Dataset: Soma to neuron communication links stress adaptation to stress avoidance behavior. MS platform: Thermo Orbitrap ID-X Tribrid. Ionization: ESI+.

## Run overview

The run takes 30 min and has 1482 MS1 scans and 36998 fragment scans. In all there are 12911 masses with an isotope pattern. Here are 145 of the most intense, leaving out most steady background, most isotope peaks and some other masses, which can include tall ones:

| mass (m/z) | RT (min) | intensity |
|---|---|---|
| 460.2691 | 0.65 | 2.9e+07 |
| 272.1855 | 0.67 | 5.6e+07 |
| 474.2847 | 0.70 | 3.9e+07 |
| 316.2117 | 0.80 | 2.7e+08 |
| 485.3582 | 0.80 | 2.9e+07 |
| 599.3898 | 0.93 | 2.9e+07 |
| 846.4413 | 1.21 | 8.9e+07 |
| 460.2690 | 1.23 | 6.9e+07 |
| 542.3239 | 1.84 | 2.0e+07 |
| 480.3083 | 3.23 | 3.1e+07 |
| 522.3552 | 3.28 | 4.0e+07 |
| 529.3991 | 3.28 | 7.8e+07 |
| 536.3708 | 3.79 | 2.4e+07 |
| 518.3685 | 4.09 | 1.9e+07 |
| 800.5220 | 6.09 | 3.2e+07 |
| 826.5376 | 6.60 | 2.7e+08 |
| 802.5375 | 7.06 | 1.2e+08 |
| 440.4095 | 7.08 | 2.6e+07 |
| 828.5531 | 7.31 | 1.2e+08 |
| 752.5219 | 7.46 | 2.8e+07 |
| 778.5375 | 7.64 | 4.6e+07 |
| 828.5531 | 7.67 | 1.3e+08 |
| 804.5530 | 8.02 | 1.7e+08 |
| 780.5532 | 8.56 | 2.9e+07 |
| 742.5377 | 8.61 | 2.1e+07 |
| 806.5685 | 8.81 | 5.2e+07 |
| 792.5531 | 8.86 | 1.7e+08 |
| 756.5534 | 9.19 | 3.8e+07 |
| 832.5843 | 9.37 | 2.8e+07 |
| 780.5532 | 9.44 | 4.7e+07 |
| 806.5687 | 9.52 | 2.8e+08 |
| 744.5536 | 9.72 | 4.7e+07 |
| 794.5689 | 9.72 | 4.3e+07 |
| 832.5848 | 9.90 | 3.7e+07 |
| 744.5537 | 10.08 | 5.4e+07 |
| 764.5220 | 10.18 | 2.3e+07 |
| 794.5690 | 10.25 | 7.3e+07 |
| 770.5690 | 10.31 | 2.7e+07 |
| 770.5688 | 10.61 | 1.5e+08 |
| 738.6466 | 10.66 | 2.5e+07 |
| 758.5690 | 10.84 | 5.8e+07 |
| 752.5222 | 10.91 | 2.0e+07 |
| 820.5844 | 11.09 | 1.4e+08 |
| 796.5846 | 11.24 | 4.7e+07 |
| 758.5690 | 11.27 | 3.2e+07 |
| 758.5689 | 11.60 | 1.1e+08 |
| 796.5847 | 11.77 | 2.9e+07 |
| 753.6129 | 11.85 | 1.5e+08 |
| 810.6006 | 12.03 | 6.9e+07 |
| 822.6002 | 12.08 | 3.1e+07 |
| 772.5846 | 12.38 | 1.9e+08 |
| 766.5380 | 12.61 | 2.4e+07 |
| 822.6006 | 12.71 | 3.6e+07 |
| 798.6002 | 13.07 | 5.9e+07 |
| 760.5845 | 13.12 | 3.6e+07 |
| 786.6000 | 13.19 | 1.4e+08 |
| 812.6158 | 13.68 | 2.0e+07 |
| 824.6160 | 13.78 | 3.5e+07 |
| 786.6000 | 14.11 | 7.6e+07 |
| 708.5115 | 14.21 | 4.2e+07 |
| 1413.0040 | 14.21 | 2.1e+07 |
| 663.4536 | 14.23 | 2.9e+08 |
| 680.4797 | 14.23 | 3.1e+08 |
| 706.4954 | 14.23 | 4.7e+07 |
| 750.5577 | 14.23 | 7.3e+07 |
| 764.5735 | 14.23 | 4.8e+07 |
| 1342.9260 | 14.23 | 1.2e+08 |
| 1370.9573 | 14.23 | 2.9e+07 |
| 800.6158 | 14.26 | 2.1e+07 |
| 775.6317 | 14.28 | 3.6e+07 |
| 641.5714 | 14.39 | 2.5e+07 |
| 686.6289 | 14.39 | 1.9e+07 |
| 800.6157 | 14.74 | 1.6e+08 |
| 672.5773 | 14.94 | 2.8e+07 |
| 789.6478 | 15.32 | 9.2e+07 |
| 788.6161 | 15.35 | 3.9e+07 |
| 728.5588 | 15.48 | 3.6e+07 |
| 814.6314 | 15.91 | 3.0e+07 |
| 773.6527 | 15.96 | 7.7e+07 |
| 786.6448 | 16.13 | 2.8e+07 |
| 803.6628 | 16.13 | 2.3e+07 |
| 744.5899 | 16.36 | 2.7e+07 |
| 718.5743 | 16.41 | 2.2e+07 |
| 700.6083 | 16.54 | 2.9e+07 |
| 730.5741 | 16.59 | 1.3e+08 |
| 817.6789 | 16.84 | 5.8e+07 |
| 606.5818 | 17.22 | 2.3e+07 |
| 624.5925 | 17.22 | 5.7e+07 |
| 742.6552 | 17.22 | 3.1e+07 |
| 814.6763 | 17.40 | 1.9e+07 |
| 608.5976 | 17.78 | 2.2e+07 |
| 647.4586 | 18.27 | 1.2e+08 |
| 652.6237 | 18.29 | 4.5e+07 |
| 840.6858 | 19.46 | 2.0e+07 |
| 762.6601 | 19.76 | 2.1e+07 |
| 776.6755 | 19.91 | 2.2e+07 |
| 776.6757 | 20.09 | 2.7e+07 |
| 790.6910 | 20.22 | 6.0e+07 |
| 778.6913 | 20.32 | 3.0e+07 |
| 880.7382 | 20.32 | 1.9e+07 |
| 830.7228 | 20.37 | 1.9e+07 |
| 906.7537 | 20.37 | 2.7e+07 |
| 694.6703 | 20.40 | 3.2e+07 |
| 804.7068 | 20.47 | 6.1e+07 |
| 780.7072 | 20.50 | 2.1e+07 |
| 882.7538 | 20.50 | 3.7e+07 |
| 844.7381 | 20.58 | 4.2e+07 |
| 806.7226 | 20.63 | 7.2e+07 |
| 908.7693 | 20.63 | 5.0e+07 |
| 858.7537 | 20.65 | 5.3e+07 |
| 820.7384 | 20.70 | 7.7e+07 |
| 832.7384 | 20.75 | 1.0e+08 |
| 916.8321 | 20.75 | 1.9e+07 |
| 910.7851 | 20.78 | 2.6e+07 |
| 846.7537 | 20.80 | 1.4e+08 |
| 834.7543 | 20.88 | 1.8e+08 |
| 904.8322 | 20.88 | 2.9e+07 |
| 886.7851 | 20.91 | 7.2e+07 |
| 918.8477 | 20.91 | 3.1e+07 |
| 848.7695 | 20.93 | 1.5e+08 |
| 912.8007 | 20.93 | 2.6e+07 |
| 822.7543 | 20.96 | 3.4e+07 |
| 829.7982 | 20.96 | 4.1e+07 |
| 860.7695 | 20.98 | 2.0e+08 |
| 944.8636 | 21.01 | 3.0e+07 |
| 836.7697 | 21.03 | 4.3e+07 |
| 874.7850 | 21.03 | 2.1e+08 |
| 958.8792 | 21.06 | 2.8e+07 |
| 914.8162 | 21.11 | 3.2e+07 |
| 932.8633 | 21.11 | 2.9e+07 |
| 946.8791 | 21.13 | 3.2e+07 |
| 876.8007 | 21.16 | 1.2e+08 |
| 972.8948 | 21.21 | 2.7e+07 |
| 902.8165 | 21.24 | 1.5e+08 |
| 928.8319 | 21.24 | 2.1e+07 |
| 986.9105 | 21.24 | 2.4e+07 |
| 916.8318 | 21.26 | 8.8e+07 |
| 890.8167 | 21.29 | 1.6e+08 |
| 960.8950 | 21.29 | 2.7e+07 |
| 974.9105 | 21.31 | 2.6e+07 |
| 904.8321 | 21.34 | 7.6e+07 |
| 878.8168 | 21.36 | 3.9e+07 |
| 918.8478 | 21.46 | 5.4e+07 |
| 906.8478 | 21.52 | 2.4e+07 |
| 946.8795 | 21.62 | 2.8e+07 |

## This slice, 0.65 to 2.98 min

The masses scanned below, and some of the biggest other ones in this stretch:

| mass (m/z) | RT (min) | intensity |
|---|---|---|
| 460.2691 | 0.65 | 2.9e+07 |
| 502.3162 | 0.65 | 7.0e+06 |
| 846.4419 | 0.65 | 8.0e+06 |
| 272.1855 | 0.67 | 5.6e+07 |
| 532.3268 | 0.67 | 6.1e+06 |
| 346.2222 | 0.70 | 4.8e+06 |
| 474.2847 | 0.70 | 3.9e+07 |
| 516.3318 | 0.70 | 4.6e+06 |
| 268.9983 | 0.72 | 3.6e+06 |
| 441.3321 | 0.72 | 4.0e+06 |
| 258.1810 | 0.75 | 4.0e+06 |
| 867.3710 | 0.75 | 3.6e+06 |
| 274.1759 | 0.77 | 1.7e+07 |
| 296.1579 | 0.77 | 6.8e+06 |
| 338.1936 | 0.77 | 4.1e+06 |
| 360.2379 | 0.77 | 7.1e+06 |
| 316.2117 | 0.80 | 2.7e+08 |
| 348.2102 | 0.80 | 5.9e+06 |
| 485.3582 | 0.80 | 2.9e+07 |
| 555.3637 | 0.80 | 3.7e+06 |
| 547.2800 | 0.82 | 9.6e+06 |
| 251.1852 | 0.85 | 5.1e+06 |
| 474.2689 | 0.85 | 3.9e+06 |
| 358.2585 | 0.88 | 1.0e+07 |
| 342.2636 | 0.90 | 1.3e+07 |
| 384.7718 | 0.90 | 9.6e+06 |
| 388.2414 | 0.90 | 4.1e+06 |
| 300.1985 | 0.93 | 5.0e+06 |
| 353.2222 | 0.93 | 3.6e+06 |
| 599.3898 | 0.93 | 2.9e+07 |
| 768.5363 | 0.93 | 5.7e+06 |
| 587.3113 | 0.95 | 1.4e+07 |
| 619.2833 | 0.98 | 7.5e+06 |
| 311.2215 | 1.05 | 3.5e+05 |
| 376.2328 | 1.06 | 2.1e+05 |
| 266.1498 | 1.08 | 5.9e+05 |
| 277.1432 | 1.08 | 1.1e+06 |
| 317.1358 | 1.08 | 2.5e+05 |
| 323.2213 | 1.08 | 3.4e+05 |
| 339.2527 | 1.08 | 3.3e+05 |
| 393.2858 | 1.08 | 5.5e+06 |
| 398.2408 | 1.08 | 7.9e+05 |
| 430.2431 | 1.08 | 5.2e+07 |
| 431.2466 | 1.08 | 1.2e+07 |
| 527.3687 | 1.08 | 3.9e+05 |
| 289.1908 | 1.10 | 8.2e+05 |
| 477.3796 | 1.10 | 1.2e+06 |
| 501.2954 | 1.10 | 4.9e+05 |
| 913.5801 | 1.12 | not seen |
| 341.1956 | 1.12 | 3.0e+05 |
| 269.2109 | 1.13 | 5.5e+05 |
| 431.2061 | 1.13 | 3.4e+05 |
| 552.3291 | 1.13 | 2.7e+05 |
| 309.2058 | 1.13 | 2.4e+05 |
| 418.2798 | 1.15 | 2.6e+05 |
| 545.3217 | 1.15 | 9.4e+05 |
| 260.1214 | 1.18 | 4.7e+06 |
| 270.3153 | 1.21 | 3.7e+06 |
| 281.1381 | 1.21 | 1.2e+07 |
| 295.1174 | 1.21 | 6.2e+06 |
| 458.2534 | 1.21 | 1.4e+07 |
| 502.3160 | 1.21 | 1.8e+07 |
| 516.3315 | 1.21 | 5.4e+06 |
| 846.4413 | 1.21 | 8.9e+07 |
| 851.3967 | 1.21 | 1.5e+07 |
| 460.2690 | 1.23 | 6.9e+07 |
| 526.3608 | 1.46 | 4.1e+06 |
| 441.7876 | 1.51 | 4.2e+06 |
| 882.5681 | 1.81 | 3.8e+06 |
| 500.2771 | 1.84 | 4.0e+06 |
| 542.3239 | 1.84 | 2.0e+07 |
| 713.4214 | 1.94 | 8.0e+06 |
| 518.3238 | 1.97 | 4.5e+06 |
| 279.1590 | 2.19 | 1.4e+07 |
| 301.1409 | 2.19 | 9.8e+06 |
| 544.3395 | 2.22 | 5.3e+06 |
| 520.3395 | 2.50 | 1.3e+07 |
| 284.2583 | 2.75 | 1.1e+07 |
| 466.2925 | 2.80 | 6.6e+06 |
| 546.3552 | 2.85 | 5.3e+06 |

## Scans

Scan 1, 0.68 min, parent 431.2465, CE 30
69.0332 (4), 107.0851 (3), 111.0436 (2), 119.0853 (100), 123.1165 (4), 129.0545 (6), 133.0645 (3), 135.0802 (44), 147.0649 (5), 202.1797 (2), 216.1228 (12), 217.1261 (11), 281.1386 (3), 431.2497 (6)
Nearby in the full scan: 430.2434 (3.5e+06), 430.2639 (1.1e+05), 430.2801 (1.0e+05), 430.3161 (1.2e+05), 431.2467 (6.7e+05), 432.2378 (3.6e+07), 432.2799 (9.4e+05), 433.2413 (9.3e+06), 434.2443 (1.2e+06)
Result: [M+H]+ of C21H35NO8, probably COC(=O)CCC(=O)OCCN1C(C)(C)CC(OC(=O)CCC(=O)OC)CC1(C)C. What was isolated is the M+1 isotope of that ion. (p = 0.73)

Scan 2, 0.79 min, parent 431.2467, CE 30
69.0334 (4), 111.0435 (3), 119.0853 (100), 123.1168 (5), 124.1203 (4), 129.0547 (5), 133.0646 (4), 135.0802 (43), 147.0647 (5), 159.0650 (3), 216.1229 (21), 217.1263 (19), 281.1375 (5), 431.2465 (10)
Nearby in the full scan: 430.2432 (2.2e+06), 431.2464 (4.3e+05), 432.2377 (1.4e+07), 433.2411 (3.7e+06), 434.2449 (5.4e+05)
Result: [M+H]+ of C21H35NO8, probably COC(=O)CCC(=O)OCCN1C(C)(C)CC(OC(=O)CCC(=O)OC)CC1(C)C. What was isolated is the M+1 isotope of that ion. (p = 0.73)

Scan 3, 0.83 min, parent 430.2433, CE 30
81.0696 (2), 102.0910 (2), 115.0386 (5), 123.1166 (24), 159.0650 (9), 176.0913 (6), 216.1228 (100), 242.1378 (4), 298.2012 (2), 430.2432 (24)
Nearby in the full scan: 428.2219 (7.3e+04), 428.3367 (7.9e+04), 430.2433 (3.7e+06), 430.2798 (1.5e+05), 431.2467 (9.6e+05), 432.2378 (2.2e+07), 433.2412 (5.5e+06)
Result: [M+H]+ of C21H35NO8, probably COC(=O)CCC(=O)OCCN1C(C)(C)CC(OC(=O)CCC(=O)OC)CC1(C)C. (p = 0.78). Class: Carboxylic acids and derivatives.
Fragment ions:
- 115.0386 = C5H7O3+ (*C(=O)CCC(=O)OC)
- 123.1166 = C9H15+
- 159.0650 = C7H11O4+ (*CCOC(=O)CCC(=O)OC)
- 176.0913 = C7H14NO4+
- 216.1228 = C10H18NO4+
- 242.1378 = C12H20NO4+ (loss of C9H16O4)
- 430.2432 = precursor
Ranked candidates for C21H35NO8 [M+H]+:
- COC(=O)CCC(=O)OCCN1C(C)(C)CC(OC(=O)CCC(=O)OC)CC1(C)C (0.78)
- something else (0.22)

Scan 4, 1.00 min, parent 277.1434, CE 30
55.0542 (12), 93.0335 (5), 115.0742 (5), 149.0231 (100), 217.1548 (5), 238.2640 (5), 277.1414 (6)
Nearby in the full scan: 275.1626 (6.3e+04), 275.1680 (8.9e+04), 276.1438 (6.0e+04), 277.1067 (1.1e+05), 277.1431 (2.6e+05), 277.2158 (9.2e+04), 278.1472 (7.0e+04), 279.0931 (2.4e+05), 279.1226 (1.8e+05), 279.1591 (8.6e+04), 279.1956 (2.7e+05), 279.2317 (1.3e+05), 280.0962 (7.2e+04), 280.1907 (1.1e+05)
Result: Ion formula probably C16H21O4+. (p = 0.60).
Fragment ions:
- 55.0542 = C4H7+
- 93.0335 = C6H5O+ (loss of C10H16O3)
- 115.0742 = C6H11O2+ (loss of C10H10O2)
- 149.0231 = C8H5O3+ (loss of C8H16O)
- 277.1414 = precursor
Ranked candidates:
- Mono(2-ethyl-5-hydroxyhexyl)phthalate, CCC(CCC(C)O)COC(=O)c1ccccc1C(=O)O as [M+H-H2O]+ (0.10)
- CC1(C)CCC(OC(=O)c2ccccc2C(=O)O)CC1 as [M+H]+ (0.06)
- 2-(3,3-dimethylcyclohexyl)oxycarbonylbenzoic acid, CC1(C)CCCC(OC(=O)c2ccccc2C(=O)O)C1 as [M+H]+ (0.05)
- something else (0.79)

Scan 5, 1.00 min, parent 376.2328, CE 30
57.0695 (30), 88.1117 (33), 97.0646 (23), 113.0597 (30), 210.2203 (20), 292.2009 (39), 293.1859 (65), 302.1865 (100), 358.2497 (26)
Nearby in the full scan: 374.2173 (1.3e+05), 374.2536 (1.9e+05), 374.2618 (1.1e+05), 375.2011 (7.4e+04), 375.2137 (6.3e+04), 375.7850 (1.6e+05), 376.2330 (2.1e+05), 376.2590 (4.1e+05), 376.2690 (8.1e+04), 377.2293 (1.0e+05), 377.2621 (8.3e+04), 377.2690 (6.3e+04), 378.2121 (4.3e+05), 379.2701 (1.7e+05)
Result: Ion formula probably C18H34NO7+. Another ion of the same compound would help confirm this. The spectrum may be mixed.

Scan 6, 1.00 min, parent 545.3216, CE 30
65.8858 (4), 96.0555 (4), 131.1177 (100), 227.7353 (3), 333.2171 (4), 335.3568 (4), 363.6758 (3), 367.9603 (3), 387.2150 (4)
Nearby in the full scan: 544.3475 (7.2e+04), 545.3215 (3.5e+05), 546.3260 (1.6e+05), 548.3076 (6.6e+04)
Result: Low-mass fragments fit 131.1177 C6H15N2O+. Ranked ion formulas (unconfirmed): C30H45N2O7+, score 0.28. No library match.

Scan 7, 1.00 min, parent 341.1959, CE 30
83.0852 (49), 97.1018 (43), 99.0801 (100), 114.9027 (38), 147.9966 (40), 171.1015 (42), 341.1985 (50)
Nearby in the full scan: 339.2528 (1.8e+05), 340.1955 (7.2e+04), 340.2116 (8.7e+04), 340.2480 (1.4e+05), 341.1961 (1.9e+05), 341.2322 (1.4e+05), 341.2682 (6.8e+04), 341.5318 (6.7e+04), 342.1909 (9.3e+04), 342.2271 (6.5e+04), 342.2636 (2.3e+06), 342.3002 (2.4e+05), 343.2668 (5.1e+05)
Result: Ion formula probably C18H29O6+. This scan alone may not settle the call. (p = 0.79) The spectrum may be mixed.
Fragment ions:
- 83.0852 = C6H11+
- 97.1018 = C7H13+
- 99.0801 = C6H11O+
- 171.1015 = C9H15O3+ (loss of C9H14O3)
- 341.1985 = precursor
Ranked candidates for C18H28O6 [M+H]+:
- C=CC(=O)OCC1(CC)COC(C(C)(CC)COC(=O)C=C)OC1 (0.30)
- C=CC(=O)OCCC1(CC)COC(C(C)(C)COC(=O)C=C)OC1 (0.03)
- something else (0.67)

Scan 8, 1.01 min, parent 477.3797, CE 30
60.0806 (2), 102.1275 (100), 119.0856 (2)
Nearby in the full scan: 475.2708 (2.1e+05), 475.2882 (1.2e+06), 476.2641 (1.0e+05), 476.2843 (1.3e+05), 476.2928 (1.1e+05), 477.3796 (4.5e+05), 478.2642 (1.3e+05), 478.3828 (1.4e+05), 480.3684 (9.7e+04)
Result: Low-mass fragments fit 102.1275 C6H16N+. Ranked ion formulas (unconfirmed): C27H49N4O3+, score 0.78. Top candidate: [M+H]+ of C27H48N4O3. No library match.

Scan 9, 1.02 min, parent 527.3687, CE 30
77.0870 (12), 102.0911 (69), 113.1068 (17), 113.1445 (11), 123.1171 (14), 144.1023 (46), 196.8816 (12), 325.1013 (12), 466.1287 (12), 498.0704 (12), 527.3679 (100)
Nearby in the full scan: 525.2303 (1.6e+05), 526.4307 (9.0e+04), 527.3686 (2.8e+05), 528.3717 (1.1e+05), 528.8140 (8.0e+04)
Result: Ion formula probably C28H51N2O7+. (p = 0.67).
Fragment ions:
- 102.0911 = C5H12NO+
- 113.1068 = C6H13N2+
- 123.1171 = C9H15+
- 144.1023 = C7H14NO2+
- 527.3679 = precursor

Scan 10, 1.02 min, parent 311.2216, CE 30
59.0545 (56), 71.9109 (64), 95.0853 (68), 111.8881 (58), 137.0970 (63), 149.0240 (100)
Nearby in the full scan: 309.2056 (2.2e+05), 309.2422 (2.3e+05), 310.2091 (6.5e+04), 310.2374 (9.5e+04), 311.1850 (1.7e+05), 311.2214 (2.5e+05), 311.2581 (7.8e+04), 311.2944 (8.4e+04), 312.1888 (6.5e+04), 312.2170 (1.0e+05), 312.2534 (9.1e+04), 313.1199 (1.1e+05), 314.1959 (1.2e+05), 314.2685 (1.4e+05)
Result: Ion formula probably C18H31O4+. This scan alone may not settle the call. The spectrum may be mixed.

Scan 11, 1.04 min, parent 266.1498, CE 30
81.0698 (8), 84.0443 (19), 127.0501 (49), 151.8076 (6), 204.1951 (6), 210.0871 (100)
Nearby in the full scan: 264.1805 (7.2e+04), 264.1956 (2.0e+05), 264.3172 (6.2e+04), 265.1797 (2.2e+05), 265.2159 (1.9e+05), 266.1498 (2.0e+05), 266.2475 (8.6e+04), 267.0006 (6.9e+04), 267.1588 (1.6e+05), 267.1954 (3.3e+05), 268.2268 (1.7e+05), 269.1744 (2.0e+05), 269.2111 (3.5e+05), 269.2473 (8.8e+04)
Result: Ion C13H20N3O3+, likely [M+H]+ of C13H19N3O3; structure open. (p = 0.76).
Fragment ions:
- 81.0698 = C6H9+ (loss of C7H11N3O3)
- 84.0443 = C4H6NO+ (loss of C9H14N2O2)
- 127.0501 = C5H7N2O2+ (loss of C8H13NO)
- 210.0871 = C9H12N3O3+ (loss of C4H8)
Ranked candidates for C13H19N3O3 [M+H]+:
- C=CCn1c(=O)n(CC=C)c(=O)n(C(C)(C)C)c1=O (in silico) (0.10)
- 1-butyl-3,5-bis(prop-2-enyl)-1,3,5-triazinane-2,4,6-trione, C=CCn1c(=O)n(CC=C)c(=O)n(CCCC)c1=O (0.04)
- something else (0.86)

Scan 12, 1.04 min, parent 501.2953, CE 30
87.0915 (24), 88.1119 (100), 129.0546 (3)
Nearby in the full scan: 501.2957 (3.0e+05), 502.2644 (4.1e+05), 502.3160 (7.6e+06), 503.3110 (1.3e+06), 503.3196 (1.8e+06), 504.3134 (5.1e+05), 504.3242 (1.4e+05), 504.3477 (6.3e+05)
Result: Low-mass fragments fit 88.1119 C5H14N+, 87.0915 C4H11N2+. Ranked ion formulas (unconfirmed): C28H41N2O6+, score 0.44. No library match.

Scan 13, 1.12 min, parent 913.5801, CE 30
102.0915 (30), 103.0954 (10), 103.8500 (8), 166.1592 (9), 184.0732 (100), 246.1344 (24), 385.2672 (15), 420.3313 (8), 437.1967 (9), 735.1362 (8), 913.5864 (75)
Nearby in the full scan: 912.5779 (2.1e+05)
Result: Low-mass fragments fit 166.1592 C11H20N+, 102.0915 C5H12NO+. Formula: undetermined. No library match.

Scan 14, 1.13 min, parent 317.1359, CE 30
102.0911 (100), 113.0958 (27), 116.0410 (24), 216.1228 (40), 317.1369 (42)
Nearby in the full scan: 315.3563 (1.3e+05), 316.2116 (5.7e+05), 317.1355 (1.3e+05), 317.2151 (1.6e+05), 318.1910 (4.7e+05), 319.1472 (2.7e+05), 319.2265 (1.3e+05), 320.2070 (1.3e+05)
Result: Ion formula probably C16H22NaO5+. Another ion of the same compound would help confirm this. The spectrum may be mixed.

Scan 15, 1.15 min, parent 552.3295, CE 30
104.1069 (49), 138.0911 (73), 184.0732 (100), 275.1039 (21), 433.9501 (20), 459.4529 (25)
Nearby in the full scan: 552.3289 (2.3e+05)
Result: Ion formula probably C26H51NO9P+. (p = 0.66).
Fragment ions:
- 104.1069 = C5H14NO+
- 138.0911 = C8H12NO+
- 184.0732 = C5H15NO4P+
- 275.1039 = C12H20O5P+

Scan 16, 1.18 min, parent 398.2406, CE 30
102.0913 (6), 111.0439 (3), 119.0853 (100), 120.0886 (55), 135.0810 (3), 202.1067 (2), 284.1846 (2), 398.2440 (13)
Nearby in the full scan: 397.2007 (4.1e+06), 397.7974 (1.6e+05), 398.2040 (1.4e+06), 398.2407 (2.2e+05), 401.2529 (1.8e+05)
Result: Low-mass fragments fit 119.0853 C9H11+, 102.0913 C5H12NO+. Formula: undetermined. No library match. The spectrum may be mixed.

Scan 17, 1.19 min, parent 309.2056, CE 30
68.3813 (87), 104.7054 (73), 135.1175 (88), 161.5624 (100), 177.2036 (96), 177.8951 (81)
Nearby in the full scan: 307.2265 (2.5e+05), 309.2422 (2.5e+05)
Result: Ion formula probably C18H29O4+. This scan alone may not settle the call. Some main peaks are unassigned, so the spectrum may be mixed.

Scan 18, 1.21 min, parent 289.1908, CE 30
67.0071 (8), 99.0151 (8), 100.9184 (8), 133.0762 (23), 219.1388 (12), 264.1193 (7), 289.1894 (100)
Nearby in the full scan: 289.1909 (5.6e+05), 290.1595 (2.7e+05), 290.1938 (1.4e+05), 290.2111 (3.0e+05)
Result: Ion formula probably C17H25N2O2+. This scan alone may not settle the call.

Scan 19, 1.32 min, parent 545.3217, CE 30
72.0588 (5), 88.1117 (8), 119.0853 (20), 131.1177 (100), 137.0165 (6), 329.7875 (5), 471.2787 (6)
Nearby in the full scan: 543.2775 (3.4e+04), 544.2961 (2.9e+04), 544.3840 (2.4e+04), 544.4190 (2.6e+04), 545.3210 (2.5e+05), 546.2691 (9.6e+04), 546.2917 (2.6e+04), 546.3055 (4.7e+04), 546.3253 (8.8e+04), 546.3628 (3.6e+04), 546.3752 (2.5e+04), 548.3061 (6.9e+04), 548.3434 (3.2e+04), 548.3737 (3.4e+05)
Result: Low-mass fragments fit 131.1177 C6H15N2O+, 119.0853 C9H11+, 88.1117 C5H14N+. Ranked ion formulas (unconfirmed): C30H45N2O7+, score 0.44. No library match.

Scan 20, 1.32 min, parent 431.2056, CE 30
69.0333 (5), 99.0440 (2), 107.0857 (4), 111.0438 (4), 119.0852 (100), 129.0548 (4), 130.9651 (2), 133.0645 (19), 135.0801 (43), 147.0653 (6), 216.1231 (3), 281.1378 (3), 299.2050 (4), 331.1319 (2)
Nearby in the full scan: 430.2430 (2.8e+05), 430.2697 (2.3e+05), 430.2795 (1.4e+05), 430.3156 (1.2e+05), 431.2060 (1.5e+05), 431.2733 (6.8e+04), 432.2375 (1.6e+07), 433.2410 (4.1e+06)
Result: Ion formula probably C24H31O7+. (p = 0.58) The spectrum may be mixed.
Fragment ions:
- 69.0333 = C4H5O+
- 119.0852 = C9H11+
- 129.0548 = C6H9O3+
- 133.0645 = C9H9O+
- 135.0801 = C9H11O+
- 147.0653 = C6H11O4+

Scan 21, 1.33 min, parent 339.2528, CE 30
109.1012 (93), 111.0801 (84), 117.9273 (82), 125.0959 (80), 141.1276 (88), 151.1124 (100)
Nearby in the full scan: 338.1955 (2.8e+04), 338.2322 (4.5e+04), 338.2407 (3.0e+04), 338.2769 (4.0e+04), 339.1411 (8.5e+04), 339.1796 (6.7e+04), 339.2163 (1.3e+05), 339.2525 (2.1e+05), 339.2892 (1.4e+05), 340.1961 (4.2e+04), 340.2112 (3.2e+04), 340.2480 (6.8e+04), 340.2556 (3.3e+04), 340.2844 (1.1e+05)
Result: Ion formula probably C20H35O4+. (p = 0.62) The spectrum may be mixed.
Fragment ions:
- 109.1012 = C8H13+
- 111.0801 = C7H11O+
- 125.0959 = C8H13O+
- 141.1276 = C9H17O+ (loss of C11H18O3)
- 151.1124 = C10H15O+ (loss of C10H20O3)

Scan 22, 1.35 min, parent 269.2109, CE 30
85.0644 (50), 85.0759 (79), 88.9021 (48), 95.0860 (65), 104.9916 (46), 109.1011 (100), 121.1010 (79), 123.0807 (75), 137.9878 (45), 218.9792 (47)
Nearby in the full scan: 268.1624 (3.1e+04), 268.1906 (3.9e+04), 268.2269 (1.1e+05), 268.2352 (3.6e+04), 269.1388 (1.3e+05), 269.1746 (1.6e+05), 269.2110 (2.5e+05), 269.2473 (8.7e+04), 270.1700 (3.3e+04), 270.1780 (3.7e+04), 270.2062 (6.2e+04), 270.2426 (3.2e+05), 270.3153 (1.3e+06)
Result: Ion formula probably C16H29O3+. (p = 0.59) The spectrum may be mixed.
Fragment ions:
- 85.0644 = C5H9O+ (loss of C11H20O2)
- 95.0860 = C7H11+ (loss of C9H18O3)
- 109.1011 = C8H13+ (loss of C8H16O3)
- 121.1010 = C9H13+ (loss of C7H16O3)
- 123.0807 = C8H11O+ (loss of C8H18O2)
Ranked candidates for C16H28O3 [M+H]+:
- CC1CCCC(C)C1C(O)(C(=O)O)C1CCCCC1 (0.10)
- something else (0.90)

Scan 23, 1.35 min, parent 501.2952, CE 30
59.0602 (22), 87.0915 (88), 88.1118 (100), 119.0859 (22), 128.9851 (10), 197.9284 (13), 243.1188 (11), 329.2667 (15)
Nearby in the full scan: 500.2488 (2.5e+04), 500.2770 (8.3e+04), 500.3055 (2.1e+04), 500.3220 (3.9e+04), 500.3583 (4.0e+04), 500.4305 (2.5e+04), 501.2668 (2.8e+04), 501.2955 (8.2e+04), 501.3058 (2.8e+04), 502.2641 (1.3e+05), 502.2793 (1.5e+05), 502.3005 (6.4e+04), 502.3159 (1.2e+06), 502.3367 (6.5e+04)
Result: Low-mass fragments fit 88.1118 C5H14N+, 87.0915 C4H11N2+, 59.0602 C2H7N2+. Formula: undetermined. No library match.

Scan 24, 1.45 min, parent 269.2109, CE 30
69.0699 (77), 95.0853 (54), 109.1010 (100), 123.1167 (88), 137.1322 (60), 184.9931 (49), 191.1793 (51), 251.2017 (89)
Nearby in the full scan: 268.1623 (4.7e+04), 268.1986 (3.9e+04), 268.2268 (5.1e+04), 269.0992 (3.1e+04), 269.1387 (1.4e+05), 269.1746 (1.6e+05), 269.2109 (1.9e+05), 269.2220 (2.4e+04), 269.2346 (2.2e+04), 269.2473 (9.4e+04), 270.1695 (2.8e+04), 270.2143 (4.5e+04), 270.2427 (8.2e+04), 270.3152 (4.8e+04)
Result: The ion is C16H29O3+. (p = 0.98).
Fragment ions:
- 69.0699 = C5H9+
- 95.0853 = C7H11+ (loss of C9H18O3)
- 109.1010 = C8H13+ (loss of C8H16O3)
- 123.1167 = C9H15+ (loss of C7H14O3)
- 137.1322 = C10H17+ (loss of C6H12O3)
- 191.1793 = C14H23+ (loss of C2H6O3)

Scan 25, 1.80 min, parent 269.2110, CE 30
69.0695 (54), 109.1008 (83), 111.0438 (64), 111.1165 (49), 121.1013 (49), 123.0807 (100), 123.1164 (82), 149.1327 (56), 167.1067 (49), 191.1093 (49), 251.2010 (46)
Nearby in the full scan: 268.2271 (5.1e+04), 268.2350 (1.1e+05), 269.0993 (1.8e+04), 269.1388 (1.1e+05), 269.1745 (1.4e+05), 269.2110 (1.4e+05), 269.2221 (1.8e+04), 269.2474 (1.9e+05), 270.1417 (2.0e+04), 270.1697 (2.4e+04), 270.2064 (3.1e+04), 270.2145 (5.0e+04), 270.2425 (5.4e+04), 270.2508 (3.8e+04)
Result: The ion is C16H29O3+. (p = 0.95).
Fragment ions:
- 69.0695 = C5H9+
- 109.1008 = C8H13+ (loss of C8H16O3)
- 111.0438 = C6H7O2+ (loss of C10H22O)
- 111.1165 = C8H15+ (loss of C8H14O3)
- 121.1013 = C9H13+ (loss of C7H16O3)
- 123.0807 = C8H11O+ (loss of C8H18O2)
- 123.1164 = C9H15+ (loss of C7H14O3)
- 149.1327 = C11H17+ (loss of C5H12O3)
- 167.1067 = C10H15O2+ (loss of C6H14O)
- 251.2010 = C16H27O2+ (loss of H2O)
Ranked candidates for C16H28O3 [M+H]+:
- COC(C)(C)CCCC(C)CC=CC(C)=CC(=O)O (0.45)
- CCC(C)C1OC(C(C)C(O)CC)=C(C)C(=O)C1C (0.04)
- something else (0.51)

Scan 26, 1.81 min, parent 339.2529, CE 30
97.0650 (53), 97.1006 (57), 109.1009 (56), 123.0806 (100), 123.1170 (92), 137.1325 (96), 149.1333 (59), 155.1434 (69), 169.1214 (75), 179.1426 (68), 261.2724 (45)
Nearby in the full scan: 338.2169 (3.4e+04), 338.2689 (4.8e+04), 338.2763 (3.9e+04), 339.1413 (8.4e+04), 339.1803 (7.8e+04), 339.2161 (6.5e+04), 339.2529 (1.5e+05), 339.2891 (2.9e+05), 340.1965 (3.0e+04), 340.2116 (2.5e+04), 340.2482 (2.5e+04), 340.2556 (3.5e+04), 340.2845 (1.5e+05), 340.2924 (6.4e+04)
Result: The ion is C20H35O4+. (p = 0.98).
Fragment ions:
- 97.0650 = C6H9O+
- 97.1006 = C7H13+
- 109.1009 = C8H13+
- 123.0806 = C8H11O+
- 123.1170 = C9H15+
- 137.1325 = C10H17+
- 155.1434 = C10H19O+ (loss of C10H16O3)
- 169.1214 = C10H17O2+ (loss of C10H18O2)
- 179.1426 = C12H19O+ (loss of C8H16O3)

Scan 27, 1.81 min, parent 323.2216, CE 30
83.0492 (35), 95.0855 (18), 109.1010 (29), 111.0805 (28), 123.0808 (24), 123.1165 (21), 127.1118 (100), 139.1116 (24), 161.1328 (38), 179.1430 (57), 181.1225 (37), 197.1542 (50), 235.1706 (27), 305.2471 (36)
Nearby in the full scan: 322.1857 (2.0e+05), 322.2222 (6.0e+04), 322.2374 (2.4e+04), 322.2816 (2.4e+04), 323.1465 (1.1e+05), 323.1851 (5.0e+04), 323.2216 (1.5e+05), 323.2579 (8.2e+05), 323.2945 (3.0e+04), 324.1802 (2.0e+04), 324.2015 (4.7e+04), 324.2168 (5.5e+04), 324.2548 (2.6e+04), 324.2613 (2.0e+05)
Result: The ion is C19H31O4+. (p = 0.92).
Fragment ions:
- 83.0492 = C5H7O+
- 95.0855 = C7H11+
- 109.1010 = C8H13+
- 111.0805 = C7H11O+
- 123.0808 = C8H11O+
- 123.1165 = C9H15+
- 127.1118 = C8H15O+ (loss of C11H16O3)
- 139.1116 = C9H15O+ (loss of C10H16O3)
- 161.1328 = C12H17+ (loss of C7H14O4)
- 179.1430 = C12H19O+ (loss of C7H12O3)
- 181.1225 = C11H17O2+ (loss of C8H14O2)
- 197.1542 = C12H21O2+ (loss of C7H10O2)

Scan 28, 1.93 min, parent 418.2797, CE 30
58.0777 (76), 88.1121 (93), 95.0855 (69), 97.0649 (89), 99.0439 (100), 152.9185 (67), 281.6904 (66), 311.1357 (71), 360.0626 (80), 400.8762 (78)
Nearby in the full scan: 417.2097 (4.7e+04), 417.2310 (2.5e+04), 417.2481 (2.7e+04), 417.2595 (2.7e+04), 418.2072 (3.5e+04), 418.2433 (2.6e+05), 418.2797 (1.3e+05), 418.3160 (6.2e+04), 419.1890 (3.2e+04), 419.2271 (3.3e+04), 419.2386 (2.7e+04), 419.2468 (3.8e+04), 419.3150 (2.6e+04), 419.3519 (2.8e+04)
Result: Ion formula probably C21H40NO7+. This scan alone may not settle the call. (p = 0.69) The spectrum may be mixed.
Fragment ions:
- 88.1121 = C5H14N+
- 95.0855 = C7H11+
- 97.0649 = C6H9O+
- 99.0439 = C5H7O2+

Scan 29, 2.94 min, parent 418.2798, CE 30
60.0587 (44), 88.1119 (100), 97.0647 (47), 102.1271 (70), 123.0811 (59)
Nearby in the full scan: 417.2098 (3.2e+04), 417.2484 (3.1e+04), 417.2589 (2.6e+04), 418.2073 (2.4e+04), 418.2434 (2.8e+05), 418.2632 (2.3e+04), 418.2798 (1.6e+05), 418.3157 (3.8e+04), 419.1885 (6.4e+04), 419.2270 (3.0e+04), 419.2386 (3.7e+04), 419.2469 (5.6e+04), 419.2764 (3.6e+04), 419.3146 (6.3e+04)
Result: Ion formula probably C21H40NO7+. This scan alone may not settle the call. (p = 0.70) The spectrum may be mixed.
Fragment ions:
- 88.1119 = C5H14N+
- 97.0647 = C6H9O+
- 102.1271 = C6H16N+
- 123.0811 = C8H11O+

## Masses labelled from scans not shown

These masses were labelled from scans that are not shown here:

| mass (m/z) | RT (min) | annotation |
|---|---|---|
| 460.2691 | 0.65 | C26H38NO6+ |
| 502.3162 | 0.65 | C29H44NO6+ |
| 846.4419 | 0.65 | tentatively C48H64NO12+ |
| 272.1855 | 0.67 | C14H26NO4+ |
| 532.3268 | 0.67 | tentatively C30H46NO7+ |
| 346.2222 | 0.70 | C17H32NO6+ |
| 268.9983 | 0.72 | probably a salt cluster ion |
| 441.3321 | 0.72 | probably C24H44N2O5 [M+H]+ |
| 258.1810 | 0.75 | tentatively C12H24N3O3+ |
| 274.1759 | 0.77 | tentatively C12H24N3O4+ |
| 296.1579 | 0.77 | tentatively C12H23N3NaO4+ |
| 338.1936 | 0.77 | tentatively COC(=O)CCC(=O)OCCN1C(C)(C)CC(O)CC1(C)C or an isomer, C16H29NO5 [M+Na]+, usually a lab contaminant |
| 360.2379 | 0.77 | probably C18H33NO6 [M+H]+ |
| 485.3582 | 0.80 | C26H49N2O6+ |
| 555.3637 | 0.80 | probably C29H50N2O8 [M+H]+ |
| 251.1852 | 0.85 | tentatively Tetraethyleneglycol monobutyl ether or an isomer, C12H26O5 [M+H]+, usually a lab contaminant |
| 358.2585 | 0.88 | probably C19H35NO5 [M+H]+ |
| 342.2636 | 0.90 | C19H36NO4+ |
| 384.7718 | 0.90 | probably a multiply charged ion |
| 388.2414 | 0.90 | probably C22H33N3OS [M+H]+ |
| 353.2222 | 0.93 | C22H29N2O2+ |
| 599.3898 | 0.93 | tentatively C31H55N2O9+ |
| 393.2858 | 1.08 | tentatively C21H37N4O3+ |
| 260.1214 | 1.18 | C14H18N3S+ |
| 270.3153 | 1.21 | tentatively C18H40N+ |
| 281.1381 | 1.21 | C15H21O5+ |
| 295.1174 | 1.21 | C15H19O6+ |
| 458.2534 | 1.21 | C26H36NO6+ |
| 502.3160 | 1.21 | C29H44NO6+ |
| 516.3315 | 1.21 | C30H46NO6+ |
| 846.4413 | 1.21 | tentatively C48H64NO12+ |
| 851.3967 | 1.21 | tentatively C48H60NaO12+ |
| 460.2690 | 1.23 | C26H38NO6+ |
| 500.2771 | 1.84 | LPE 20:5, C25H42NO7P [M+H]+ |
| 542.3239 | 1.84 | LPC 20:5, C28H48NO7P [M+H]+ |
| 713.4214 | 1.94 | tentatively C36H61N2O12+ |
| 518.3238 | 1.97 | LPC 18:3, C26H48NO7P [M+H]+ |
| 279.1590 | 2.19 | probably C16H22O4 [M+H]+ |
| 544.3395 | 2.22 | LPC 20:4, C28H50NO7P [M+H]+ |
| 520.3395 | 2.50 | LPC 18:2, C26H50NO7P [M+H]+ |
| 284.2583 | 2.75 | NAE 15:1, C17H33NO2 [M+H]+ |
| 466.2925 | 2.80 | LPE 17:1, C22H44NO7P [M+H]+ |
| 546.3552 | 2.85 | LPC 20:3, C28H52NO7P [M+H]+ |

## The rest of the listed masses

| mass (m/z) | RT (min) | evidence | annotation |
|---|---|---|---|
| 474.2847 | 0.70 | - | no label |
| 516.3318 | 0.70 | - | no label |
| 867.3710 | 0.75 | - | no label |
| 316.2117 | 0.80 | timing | probably [M+H]+ of the molecule that gives 338.1936 (tentatively COC(=O)CCC(=O)OCCN1C(C)(C)CC(O)CC1(C)C or an isomer), usually a lab contaminant |
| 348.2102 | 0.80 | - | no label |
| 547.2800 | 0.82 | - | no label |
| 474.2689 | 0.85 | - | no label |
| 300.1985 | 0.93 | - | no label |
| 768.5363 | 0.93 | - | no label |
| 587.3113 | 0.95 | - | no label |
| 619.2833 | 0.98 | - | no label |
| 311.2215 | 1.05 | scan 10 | tentatively C18H31O4+ (the spectrum may be mixed) |
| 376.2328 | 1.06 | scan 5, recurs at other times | tentatively C18H34NO7+ (the spectrum may be mixed) (perhaps background, or a peak's tail) |
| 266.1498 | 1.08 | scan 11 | probably C13H19N3O3 [M+H]+ |
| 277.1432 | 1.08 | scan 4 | tentatively C16H21O4+ |
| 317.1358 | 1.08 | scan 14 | tentatively C16H22NaO5+ (the spectrum may be mixed) |
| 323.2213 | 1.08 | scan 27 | C19H31O4+ |
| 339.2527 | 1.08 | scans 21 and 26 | tentatively C20H35O4+ (the spectrum may be mixed) |
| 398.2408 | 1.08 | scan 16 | no label |
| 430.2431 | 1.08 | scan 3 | likely COC(=O)CCC(=O)OCCN1C(C)(C)CC(OC(=O)CCC(=O)OC)CC1(C)C, C21H35NO8 [M+H]+, usually a lab contaminant |
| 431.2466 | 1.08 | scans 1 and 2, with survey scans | probably an isotope peak of 430.2431 |
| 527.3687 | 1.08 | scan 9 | tentatively C28H51N2O7+ |
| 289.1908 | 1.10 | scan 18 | tentatively C17H25N2O2+ |
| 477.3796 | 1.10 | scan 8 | no label |
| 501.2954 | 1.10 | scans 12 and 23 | no label |
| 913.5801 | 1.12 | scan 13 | no label |
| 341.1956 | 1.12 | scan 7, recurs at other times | tentatively C18H29O6+ (the spectrum may be mixed) (perhaps background, or a peak's tail) |
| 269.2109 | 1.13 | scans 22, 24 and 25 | tentatively C16H29O3+ (the spectrum may be mixed) |
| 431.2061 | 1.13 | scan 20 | tentatively C24H31O7+ (the spectrum may be mixed) |
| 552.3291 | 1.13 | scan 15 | tentatively C26H51NO9P+ |
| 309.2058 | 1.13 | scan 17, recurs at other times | tentatively C18H29O4+ (the spectrum may be mixed) (perhaps background, or a peak's tail) |
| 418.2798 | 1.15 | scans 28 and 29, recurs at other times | tentatively C21H40NO7+ (the spectrum may be mixed) (perhaps background, or a peak's tail) |
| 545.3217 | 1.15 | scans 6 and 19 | no label |
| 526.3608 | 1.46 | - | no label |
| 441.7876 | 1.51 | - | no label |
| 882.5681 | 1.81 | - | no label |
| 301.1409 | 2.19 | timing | probably [M+Na]+ of the molecule that gives 279.1590 (C16H22O4) |

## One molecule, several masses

- At 0.77 min, 2 masses probably come from one molecule, tentatively COC(=O)CCC(=O)OCCN1C(C)(C)CC(O)CC1(C)C or an isomer (C16H29NO5), usually a lab contaminant: 338.1936 [M+Na]+ and 316.2117 [M+H]+.
- At 2.19 min, 2 masses probably come from one molecule, C16H22O4: 279.1590 [M+H]+ and 301.1409 [M+Na]+.